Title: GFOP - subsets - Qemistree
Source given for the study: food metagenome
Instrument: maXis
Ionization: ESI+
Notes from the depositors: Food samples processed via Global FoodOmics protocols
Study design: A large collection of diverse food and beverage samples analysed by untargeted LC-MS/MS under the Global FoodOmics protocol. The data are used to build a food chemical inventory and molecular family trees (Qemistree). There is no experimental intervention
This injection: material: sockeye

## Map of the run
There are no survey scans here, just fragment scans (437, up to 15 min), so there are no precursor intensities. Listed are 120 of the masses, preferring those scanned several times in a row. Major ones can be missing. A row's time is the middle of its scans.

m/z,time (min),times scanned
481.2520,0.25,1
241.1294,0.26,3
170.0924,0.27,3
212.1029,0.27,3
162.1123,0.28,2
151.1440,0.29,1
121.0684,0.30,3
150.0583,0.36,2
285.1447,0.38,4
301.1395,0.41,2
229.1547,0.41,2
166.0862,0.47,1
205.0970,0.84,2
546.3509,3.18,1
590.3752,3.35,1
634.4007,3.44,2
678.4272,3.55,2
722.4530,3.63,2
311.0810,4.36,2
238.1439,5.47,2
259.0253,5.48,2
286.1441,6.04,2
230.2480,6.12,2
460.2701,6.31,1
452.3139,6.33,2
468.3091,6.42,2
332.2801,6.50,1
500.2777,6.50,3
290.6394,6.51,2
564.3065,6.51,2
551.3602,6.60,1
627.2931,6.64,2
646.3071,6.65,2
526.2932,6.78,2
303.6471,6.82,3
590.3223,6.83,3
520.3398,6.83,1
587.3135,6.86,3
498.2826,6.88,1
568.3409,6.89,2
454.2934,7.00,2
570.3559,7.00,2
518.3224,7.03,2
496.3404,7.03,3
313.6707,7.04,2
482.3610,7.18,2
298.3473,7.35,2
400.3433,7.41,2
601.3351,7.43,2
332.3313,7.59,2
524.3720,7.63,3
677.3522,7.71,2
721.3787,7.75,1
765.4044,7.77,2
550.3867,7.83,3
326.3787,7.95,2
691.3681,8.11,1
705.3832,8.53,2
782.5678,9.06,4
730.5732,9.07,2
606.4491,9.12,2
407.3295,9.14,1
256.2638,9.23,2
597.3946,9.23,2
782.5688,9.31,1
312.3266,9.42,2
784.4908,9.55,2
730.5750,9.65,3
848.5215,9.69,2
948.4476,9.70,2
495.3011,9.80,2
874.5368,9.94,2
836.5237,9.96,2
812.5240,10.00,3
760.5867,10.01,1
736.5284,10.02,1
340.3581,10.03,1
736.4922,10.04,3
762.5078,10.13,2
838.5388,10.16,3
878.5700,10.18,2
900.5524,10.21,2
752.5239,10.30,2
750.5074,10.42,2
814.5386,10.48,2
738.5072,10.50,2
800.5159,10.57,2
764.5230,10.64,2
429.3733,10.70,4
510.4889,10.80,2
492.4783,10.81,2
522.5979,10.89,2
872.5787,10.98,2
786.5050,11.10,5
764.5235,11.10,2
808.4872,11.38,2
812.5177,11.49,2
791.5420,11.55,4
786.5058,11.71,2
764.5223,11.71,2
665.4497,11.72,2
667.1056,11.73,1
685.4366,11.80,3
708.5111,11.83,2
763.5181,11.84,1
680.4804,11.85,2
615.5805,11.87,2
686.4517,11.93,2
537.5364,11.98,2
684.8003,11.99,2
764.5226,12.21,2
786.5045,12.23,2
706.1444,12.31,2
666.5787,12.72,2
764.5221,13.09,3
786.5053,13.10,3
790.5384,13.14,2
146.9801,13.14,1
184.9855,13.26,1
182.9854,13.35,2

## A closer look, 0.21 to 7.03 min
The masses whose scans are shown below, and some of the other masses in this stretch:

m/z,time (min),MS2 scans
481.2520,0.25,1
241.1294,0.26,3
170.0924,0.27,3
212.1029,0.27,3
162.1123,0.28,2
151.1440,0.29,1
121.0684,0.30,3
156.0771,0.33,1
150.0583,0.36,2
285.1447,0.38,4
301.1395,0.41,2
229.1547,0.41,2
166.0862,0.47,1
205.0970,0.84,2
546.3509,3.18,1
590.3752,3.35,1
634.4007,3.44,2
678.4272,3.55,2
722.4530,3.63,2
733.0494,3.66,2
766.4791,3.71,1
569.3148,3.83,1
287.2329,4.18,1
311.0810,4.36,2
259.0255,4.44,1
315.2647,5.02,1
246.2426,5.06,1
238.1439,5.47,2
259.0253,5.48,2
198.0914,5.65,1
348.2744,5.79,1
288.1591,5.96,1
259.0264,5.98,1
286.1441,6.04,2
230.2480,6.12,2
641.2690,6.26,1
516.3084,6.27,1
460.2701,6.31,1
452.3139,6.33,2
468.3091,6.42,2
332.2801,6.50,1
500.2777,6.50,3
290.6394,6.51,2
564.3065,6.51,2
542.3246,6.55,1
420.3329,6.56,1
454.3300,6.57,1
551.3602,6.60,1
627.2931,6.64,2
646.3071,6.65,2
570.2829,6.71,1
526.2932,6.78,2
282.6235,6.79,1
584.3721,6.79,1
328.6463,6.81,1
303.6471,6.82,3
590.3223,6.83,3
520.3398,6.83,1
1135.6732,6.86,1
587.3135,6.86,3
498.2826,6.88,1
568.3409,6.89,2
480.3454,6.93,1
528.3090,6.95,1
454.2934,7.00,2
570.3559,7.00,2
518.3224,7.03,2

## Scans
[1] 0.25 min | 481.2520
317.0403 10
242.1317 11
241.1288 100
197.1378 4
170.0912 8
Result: [2M+H]+ of C10H16N4O3, probably Anserine, Cn1cncc1CC(NC(=O)CCN)C(=O)O. Another ion of the same compound would help confirm this. Confidence 0.82.
Assigned peaks:
  241.1288 = C10H17N4O3+

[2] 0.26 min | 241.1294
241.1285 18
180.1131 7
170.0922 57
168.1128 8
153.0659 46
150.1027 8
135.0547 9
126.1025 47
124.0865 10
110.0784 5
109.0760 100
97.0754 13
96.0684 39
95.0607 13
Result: Comes out with scan 1, and together they fit one molecule, C10H16N4O3, as [2M+H]+ there and [M+H]+ here. Anserine, C10H16N4O3, [M+H]+, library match (level 2). SMILES Cn1cncc1CC(NC(=O)CCN)C(=O)O.
Assigned peaks:
  95.0607 = C5H7N2+ from *Cc1cncn1C
  97.0754 = C5H9N2+ from *Cc1cncn1C
  109.0760 = C6H9N2+
  124.0865 = C6H10N3+
  126.1025 = C6H12N3+
  135.0547 = C7H7N2O+
  150.1027 = C8H12N3+ (C2H5NO3 lost)
  153.0659 = C7H9N2O2+ from *C(Cc1cncn1C)C(=O)O
  168.1128 = C8H14N3O+ (C2H3NO2 lost)
  170.0922 = C7H12N3O2+ from *NC(Cc1cncn1C)C(=O)O
  180.1131 = C9H14N3O+ (CH3NO2 lost)
  241.1285 = C10H17N4O3+ (precursor)

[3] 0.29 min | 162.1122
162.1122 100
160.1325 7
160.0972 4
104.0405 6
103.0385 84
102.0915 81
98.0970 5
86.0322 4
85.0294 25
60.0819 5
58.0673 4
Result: Ion formula C7H16NO3+; adduct and structure open. Confidence 1.00.
Assigned peaks:
  85.0294 = C4H5O2+
  98.0970 = C6H12N+ (CH2O2 + H2O lost)
  102.0915 = C5H12NO+ (C2H4O2 lost)
  103.0385 = C4H7O3+ (C3H9N lost)
  162.1122 = C7H16NO3+ (precursor)

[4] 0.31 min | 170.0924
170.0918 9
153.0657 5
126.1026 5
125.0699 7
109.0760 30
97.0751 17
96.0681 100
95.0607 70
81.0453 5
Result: C7H11N3O2, seen as [M+H]+. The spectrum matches 3-methylhistidine, Cn1cncc1CC(N)C(=O)O (MSI level 2).
Assigned peaks:
  81.0453 = C4H5N2+ from *c1cncn1C
  95.0607 = C5H7N2+ from *Cc1cncn1C
  97.0751 = C5H9N2+ from *Cc1cncn1C
  109.0760 = C6H9N2+ (CH3NO2 lost)
  126.1026 = C6H12N3+ (CO2 lost)
  153.0657 = C7H9N2O2+ (NH3 lost)
  170.0918 = C7H12N3O2+ (precursor)

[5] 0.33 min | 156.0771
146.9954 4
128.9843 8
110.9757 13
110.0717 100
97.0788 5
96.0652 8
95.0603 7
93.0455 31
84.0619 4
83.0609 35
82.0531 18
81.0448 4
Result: Putatively histidine (C6H9N3O2, [M+H]+): NC(Cc1cnc[nH]1)C(=O)O.
Assigned peaks:
  83.0609 = C4H7N2+ from *Cc1cnc[nH]1
  93.0455 = C5H5N2+ (CH5NO2 lost)
  95.0603 = C5H7N2+ (CH3NO2 lost)
  110.0717 = C5H8N3+ histidine immonium

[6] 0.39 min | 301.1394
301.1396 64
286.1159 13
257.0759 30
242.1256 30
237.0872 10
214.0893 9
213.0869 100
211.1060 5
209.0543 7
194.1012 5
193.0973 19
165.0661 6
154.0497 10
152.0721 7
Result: C13H21N2O6+; most likely C13H20N2O6 as [M+H]+. No structure assigned. Confidence 0.94.
Assigned peaks:
  154.0497 = C7H8NO3+
  165.0661 = C8H9N2O2+
  193.0973 = C10H13N2O2+
  213.0869 = C9H13N2O4+ (C4H8O2 lost)
  237.0872 = C11H13N2O4+
  242.1256 = C11H18N2O4+•
  286.1159 = C12H18N2O6+•
  301.1396 = C13H21N2O6+ (precursor)

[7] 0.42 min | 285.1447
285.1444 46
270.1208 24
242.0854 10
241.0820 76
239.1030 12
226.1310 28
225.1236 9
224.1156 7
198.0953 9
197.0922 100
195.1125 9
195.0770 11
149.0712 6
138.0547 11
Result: Level 3: C13H20N2O5 | [M+H]+ | Palythene or isomer | CC=CNC1=C(OC)C(=NCC(=O)O)CC(O)(CO)C1 The spectrum does not separate it from CCC=NC1=C(OC)C(=NCC(=O)O)CC(O)(CO)C1.
Assigned peaks:
  138.0547 = C7H8NO2+
  195.1125 = C10H15N2O2+ (C3H6O3 lost)
  197.0922 = C9H13N2O3+ (C4H8O2 lost)
  226.1310 = C11H18N2O3+•
  239.1030 = C11H15N2O4+ (C2H6O lost)
  241.0820 = C10H13N2O5+ (C3H8 lost)
  270.1208 = C12H18N2O5+•
  285.1444 = C13H21N2O5+ (precursor)

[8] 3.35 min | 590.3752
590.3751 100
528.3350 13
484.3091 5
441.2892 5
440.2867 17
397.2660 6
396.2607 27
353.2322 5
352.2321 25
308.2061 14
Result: Tentative composition C26H56NO13+. Confidence 0.59.
Assigned peaks:
  308.2061 = C14H30NO6+
  352.2321 = C16H34NO7+
  396.2607 = C18H38NO8+
  440.2867 = C20H42NO9+
  590.3751 = C26H56NO13+ (precursor)
Chance of each structure for C26H55NO13 [M+H]+:
  OCCOCCOCCOCCOCCOCCNCCOCCOCCOCCOCCOCCOCCO 15%
  OCCOCCOCCOCCOCCN(CCOCCOCCOCCO)CCOCCOCCOCCO (in silico) 9%
  not listed 76%

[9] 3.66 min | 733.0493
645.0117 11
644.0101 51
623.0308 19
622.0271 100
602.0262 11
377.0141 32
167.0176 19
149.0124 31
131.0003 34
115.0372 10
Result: Candidate ion formulas, none certain: C17H27N4O24P2+, score 0.09.

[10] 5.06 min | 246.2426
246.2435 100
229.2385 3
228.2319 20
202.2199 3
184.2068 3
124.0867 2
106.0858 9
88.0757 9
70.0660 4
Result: Ion formula C14H32NO2+; adduct and structure open. Confidence 1.00.
Assigned peaks:
  70.0660 = C4H8N+
  88.0757 = C4H10NO+
  106.0858 = C4H12NO2+
  184.2068 = C12H26N+ (C2H6O2 lost)
  228.2319 = C14H30NO+ (H2O lost)
  246.2435 = C14H32NO2+ (precursor)
Chance of each structure:
  2-[decyl(2-hydroxyethyl)amino]ethanol, CCCCCCCCCCN(CCO)CCO as [M+H]+ 45%
  Myristic acid, CCCCCCCCCCCCCC(=O)O as [M+NH4]+ 7%
  not listed 48%

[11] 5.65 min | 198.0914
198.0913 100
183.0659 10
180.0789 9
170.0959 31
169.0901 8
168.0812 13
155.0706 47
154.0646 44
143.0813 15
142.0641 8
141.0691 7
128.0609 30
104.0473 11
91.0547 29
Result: Tentative composition C13H12NO+. The call may need more than this one scan.

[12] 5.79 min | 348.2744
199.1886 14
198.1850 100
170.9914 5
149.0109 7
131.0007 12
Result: Tentative composition C18H38NO5+. Confidence 0.55.
Assigned peaks:
  198.1850 = C12H24NO+

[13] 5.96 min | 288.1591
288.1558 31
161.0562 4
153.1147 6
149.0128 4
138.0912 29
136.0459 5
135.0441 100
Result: C17H21NO3, seen as [M+H]+. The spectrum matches Piperanine, O=C(C=CCCc1ccc2c(c1)OCO2)N1CCCCC1 (MSI level 2).
Assigned peaks:
  135.0441 = C8H7O2+ methylenedioxybenzyl or methoxybenzoyl
  138.0912 = C8H12NO+ from *C=CC(=O)N1CCCCC1

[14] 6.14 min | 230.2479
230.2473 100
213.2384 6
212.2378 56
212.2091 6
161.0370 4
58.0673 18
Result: C14H32NO+; most likely C14H31NO as [M+H]+. No structure assigned. Confidence 0.91.
Assigned peaks:
  212.2378 = C14H30N+ (H2O lost)
  230.2473 = C14H32NO+ (precursor)
Chance of each structure for C14H31NO [M+H]+:
  12-(dimethylamino)dodecan-6-ol, CCCCCC(O)CCCCCCN(C)C 8%
  1-(undecylamino)propan-2-ol, CCCCCCCCCCCNCC(C)O 5%
  CCCCCCCCC(CN(C)C)C(C)O (in silico) 4%
  not listed 83%

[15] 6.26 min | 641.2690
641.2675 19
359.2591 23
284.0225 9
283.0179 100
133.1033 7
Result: Tentative composition C29H47NaO12P+.

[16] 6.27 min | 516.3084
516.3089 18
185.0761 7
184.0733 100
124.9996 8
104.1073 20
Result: LPC 18:4, C26H46NO7P, [M+H]+; lysophosphatidylcholine by its class-specific fragments.
Assigned peaks:
  104.1073 = C5H14NO+
  124.9996 = C2H6O4P+
  184.0733 = C5H15NO4P+
  516.3089 = C26H47NO7P+ (precursor)

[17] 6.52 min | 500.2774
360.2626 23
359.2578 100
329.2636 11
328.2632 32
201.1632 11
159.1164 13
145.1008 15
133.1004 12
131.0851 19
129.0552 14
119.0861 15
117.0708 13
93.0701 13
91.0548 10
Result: Fragments are those of a lysophosphatidylethanolamine. Mass fits LPE 20:5, C25H42NO7P, as [M+H]+.
Assigned peaks:
  91.0548 = C7H7+
  93.0701 = C7H9+
  117.0708 = C9H9+
  119.0861 = C9H11+
  129.0552 = C6H9O3+
  131.0851 = C10H11+
  133.1004 = C10H13+
  145.1008 = C11H13+
  159.1164 = C12H15+
  201.1632 = C15H21+
  328.2632 = C22H34NO+
  359.2578 = C23H35O3+

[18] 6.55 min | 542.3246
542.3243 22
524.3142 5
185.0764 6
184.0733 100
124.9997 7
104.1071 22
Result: Lipid: LPC 20:5 (C28H48NO7P, [M+H]+). The chain is known only by its carbons and double bonds.
Assigned peaks:
  104.1071 = C5H14NO+
  124.9997 = C2H6O4P+
  184.0733 = C5H15NO4P+
  524.3142 = C28H47NO6P+ (H2O lost)
  542.3243 = C28H49NO7P+ (precursor)

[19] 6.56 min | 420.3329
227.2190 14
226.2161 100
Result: Likely CCCCCCCCCCCC(=O)NCCOCCOCCOCCOCCO or a close isomer (C22H45NO6, [M+H]+). Confidence 0.72.
Assigned peaks:
  226.2161 = C14H28NO+

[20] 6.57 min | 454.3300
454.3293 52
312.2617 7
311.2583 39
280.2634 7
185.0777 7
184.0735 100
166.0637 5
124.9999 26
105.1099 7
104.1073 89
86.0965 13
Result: Probably LPC O-14:0, C22H48NO6P, as [M+H]+. Confidence 0.79.
Assigned peaks:
  86.0965 = C5H12N+
  104.1073 = C5H14NO+
  124.9999 = C2H6O4P+
  166.0637 = C5H13NO3P+
  184.0735 = C5H15NO4P+
  311.2583 = C19H35O3+
  454.3293 = C22H49NO6P+ (precursor)

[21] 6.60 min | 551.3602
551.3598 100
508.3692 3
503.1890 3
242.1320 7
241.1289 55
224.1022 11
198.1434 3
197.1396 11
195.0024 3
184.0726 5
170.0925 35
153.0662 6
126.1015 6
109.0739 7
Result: By mass alone: 170.0925 C7H12N3O2+, 153.0662 C7H9N2O2+.

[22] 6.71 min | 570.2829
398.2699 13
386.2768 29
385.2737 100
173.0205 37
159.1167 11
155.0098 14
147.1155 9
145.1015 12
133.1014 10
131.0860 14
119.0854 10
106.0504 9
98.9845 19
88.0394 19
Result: C28H44NO9P, seen as [M+H]+: LPS 22:6. The chain is known only by its carbons and double bonds.
Assigned peaks:
  98.9845 = H4O4P+
  106.0504 = C3H8NO3+
  119.0854 = C9H11+
  131.0860 = C10H11+
  133.1014 = C10H13+
  145.1015 = C11H13+
  155.0098 = C3H8O5P+
  159.1167 = C12H15+
  173.0205 = C3H10O6P+
  385.2737 = C25H37O3+
  398.2699 = C25H36NO3+

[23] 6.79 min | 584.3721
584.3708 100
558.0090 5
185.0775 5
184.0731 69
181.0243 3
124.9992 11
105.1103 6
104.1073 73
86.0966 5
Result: Lipid: LPC 23:5 (C31H54NO7P, [M+H]+).
Assigned peaks:
  86.0966 = C5H12N+
  104.1073 = C5H14NO+
  124.9992 = C2H6O4P+
  184.0731 = C5H15NO4P+
  584.3708 = C31H55NO7P+ (precursor)

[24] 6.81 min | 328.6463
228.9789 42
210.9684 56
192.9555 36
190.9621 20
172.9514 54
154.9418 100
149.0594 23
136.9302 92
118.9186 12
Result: Likely inorganic or metal-containing ion. Confidence 0.65.

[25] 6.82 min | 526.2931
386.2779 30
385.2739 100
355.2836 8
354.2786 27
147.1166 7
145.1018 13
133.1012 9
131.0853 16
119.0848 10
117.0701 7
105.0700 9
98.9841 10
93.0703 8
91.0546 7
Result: Level 3: LPE 22:6 | C27H44NO7P | [M+H]+.
Assigned peaks:
  91.0546 = C7H7+
  93.0703 = C7H9+
  98.9841 = H4O4P+
  105.0700 = C8H9+
  117.0701 = C9H9+
  119.0848 = C9H11+
  131.0853 = C10H11+
  133.1012 = C10H13+
  145.1018 = C11H13+
  147.1166 = C11H15+
  354.2786 = C24H36NO+
  385.2739 = C25H37O3+

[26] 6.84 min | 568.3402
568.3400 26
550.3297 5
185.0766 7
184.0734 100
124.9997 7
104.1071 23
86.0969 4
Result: Fragments are those of a lysophosphatidylcholine. Mass fits LPC 22:6, C30H50NO7P, as [M+H]+.
Assigned peaks:
  86.0969 = C5H12N+
  104.1071 = C5H14NO+
  124.9997 = C2H6O4P+
  184.0734 = C5H15NO4P+
  550.3297 = C30H49NO6P+ (H2O lost)
  568.3400 = C30H51NO7P+ (precursor)

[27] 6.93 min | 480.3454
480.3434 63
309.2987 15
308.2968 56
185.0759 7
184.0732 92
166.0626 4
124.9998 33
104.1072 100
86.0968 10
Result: C24H51NO6P+; most likely C24H50NO6P as [M+H]+. No structure assigned. Confidence 0.91. Class: Glycerophospholipids.
Assigned peaks:
  86.0968 = C5H12N+
  104.1072 = C5H14NO+
  124.9998 = C2H6O4P+
  166.0626 = C5H13NO3P+
  184.0732 = C5H15NO4P+
  480.3434 = C24H51NO6P+ (precursor)

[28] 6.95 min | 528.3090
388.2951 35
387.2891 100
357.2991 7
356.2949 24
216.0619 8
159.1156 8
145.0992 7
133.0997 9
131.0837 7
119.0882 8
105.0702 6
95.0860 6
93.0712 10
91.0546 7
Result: Level 3: LPE 22:5 | C27H46NO7P | [M+H]+.
Assigned peaks:
  91.0546 = C7H7+
  95.0860 = C7H11+
  105.0702 = C8H9+
  356.2949 = C24H38NO+
  387.2891 = C25H39O3+

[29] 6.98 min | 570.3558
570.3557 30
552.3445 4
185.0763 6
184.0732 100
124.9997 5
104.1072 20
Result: Fragments are those of a lysophosphatidylcholine. Mass fits LPC 22:5, C30H52NO7P, as [M+H]+.
Assigned peaks:
  104.1072 = C5H14NO+
  124.9997 = C2H6O4P+
  184.0732 = C5H15NO4P+
  552.3445 = C30H51NO6P+ (H2O lost)
  570.3557 = C30H53NO7P+ (precursor)

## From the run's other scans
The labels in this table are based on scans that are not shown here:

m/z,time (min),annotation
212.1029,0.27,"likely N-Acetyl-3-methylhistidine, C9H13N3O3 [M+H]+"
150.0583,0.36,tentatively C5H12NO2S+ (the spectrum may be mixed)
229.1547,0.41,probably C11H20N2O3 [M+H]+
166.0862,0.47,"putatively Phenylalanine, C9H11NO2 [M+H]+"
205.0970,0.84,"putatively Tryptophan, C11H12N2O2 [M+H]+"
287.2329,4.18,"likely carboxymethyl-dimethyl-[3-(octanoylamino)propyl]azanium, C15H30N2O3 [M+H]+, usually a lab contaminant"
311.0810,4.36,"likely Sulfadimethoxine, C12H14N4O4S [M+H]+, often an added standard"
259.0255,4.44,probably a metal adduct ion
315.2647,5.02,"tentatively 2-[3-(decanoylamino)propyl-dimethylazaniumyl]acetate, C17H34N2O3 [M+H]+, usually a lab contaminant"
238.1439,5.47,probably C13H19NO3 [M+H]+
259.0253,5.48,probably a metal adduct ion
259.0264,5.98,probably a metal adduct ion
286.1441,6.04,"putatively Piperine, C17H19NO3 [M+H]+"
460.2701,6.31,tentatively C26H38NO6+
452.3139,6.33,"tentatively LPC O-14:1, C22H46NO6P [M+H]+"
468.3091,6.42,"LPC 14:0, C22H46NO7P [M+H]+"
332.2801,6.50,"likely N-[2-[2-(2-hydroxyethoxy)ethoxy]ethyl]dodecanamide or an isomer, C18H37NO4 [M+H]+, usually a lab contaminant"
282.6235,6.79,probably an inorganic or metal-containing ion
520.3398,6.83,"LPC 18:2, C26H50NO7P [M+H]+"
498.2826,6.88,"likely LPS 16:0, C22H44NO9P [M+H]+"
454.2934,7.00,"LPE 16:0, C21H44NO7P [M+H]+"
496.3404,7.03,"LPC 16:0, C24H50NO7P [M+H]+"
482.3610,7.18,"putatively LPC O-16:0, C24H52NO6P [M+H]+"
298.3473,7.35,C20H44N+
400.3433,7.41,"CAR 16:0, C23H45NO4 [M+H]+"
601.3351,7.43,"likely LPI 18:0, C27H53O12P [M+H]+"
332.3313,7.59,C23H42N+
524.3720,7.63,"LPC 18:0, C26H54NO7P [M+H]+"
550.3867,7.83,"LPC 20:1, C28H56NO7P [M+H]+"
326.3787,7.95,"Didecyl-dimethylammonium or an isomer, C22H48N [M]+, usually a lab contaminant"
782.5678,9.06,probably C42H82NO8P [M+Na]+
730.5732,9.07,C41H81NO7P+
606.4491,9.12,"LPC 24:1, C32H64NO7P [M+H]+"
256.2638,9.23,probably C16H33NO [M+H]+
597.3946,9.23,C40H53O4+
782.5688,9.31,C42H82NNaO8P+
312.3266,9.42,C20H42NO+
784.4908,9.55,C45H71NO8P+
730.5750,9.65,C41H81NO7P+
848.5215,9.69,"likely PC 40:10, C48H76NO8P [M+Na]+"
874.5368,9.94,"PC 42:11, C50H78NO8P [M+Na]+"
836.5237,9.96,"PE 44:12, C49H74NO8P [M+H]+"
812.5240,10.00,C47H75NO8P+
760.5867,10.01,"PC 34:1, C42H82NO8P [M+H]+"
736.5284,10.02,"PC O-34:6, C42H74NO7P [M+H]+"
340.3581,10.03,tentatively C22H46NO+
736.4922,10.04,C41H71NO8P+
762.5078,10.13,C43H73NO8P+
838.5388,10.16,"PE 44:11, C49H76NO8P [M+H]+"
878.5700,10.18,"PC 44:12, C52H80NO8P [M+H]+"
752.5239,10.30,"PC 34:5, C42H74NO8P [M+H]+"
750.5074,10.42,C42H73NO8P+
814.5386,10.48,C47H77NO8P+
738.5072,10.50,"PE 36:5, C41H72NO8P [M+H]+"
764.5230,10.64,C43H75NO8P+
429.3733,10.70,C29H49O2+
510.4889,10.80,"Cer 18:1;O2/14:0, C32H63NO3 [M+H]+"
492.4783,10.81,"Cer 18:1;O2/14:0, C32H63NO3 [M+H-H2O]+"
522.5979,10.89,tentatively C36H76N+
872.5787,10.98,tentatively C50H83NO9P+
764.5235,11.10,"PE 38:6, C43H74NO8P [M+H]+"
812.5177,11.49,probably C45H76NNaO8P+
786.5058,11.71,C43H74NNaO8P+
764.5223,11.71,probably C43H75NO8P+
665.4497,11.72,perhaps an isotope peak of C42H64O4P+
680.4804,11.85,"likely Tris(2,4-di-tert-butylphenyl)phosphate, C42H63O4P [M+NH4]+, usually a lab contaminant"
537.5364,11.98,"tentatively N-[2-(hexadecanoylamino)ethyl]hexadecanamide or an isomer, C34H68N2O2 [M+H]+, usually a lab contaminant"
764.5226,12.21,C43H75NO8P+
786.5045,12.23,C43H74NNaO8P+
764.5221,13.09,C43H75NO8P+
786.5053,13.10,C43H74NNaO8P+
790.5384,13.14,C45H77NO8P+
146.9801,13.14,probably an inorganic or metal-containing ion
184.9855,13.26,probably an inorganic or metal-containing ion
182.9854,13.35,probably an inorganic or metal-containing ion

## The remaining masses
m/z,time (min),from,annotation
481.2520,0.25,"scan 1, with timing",probably [2M+H]+ of the molecule that gives 241.1294 (putatively Anserine)
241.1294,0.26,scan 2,"putatively Anserine, C10H16N4O3 [M+H]+"
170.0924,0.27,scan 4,"putatively 3-methylhistidine, C7H11N3O2 [M+H]+"
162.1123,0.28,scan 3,C7H16NO3+
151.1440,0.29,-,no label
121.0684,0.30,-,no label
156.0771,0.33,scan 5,"putatively histidine, C6H9N3O2 [M+H]+"
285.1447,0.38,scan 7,"tentatively Palythene or an isomer, C13H20N2O5 [M+H]+"
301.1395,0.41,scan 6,probably C13H20N2O6 [M+H]+
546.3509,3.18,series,"probably an ethoxylated polymer, in a series with steps of C2H4O"
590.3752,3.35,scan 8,"tentatively C26H56NO13+, in a PEG-type series, so probably a contaminant"
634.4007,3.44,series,"probably an ethoxylated polymer, in a series with steps of C2H4O"
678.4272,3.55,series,"probably an ethoxylated polymer, in a series with steps of C2H4O"
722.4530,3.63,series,"probably an ethoxylated polymer, in a series with steps of C2H4O"
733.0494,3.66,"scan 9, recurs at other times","no label (perhaps background, or a peak's tail)"
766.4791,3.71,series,"probably an ethoxylated polymer, in a series with steps of C2H4O"
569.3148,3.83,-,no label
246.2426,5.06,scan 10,C14H32NO2+
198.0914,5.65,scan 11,tentatively C13H12NO+
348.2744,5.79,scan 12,tentatively C18H38NO5+
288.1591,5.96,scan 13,"putatively Piperanine, C17H21NO3 [M+H]+"
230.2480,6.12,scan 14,probably C14H31NO [M+H]+
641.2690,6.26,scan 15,tentatively C29H47NaO12P+
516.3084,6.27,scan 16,"LPC 18:4, C26H46NO7P [M+H]+"
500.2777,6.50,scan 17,"LPE 20:5, C25H42NO7P [M+H]+"
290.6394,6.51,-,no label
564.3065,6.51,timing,probably [M+Na]+ of the molecule that gives 542.3246 (LPC 20:5)
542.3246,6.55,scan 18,"LPC 20:5, C28H48NO7P [M+H]+"
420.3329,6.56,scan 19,"likely CCCCCCCCCCCC(=O)NCCOCCOCCOCCOCCO or an isomer, C22H45NO6 [M+H]+, usually a lab contaminant"
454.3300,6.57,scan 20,"likely LPC O-14:0, C22H48NO6P [M+H]+"
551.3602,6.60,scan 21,no label
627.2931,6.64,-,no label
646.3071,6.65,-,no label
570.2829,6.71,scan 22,"putatively LPS 22:6, C28H44NO9P [M+H]+"
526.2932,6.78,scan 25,"LPE 22:6, C27H44NO7P [M+H]+"
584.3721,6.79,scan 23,"LPC 23:5, C31H54NO7P [M+H]+"
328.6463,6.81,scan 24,probably an inorganic or metal-containing ion
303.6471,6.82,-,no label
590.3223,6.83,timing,probably [M+Na]+ of the molecule that gives 568.3409 (LPC 22:6)
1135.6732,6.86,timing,probably [2M+H]+ of the molecule that gives 568.3409 (LPC 22:6)
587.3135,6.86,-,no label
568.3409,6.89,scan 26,"LPC 22:6, C30H50NO7P [M+H]+"
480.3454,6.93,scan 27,probably C24H50NO6P [M+H]+
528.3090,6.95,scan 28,"LPE 22:5, C27H46NO7P [M+H]+"
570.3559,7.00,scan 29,"LPC 22:5, C30H52NO7P [M+H]+"
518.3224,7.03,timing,probably [M+Na]+ of the molecule that gives 496.3404 (LPC 16:0)
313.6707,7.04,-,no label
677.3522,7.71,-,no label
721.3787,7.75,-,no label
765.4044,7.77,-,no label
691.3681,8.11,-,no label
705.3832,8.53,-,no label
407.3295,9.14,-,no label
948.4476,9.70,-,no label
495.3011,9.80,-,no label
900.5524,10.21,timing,probably [M+Na]+ of the molecule that gives 878.5700 (PC 44:12)
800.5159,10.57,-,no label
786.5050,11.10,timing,probably [M+Na]+ of the molecule that gives 764.5235 (PE 38:6)
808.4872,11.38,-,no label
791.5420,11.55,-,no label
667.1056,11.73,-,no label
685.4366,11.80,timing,"probably [M+Na]+ of the molecule that gives 680.4804 (likely Tris(2,4-di-tert-butylphenyl)phosphate), usually a lab contaminant"
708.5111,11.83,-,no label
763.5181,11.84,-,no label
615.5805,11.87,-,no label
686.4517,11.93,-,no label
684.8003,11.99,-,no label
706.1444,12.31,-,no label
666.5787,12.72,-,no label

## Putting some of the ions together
- At 0.26 min, 2 masses probably come from one molecule, putatively Anserine (C10H16N4O3): 241.1294 [M+H]+ and 481.2520 [2M+H]+.
- At 6.55 min, 2 masses probably come from one molecule, LPC 20:5 (C28H48NO7P): 542.3246 [M+H]+ and 564.3065 [M+Na]+.
- At 6.89 min, 3 masses probably come from one molecule, LPC 22:6 (C30H50NO7P): 568.3409 [M+H]+, 590.3223 [M+Na]+ and 1135.6732 [2M+H]+.
- At 7.03 min, 2 masses probably come from one molecule, LPC 16:0 (C24H50NO7P): 496.3404 [M+H]+ and 518.3224 [M+Na]+.
- At 10.18 min, 2 masses probably come from one molecule, PC 44:12 (C52H80NO8P): 878.5700 [M+H]+ and 900.5524 [M+Na]+.
- At 11.10 min, 2 masses probably come from one molecule, PE 38:6 (C43H74NO8P): 764.5235 [M+H]+ and 786.5050 [M+Na]+.
- At 11.85 min, 2 masses probably come from one molecule, likely Tris(2,4-di-tert-butylphenyl)phosphate (C42H63O4P), usually a lab contaminant: 680.4804 [M+NH4]+ and 685.4366 [M+Na]+.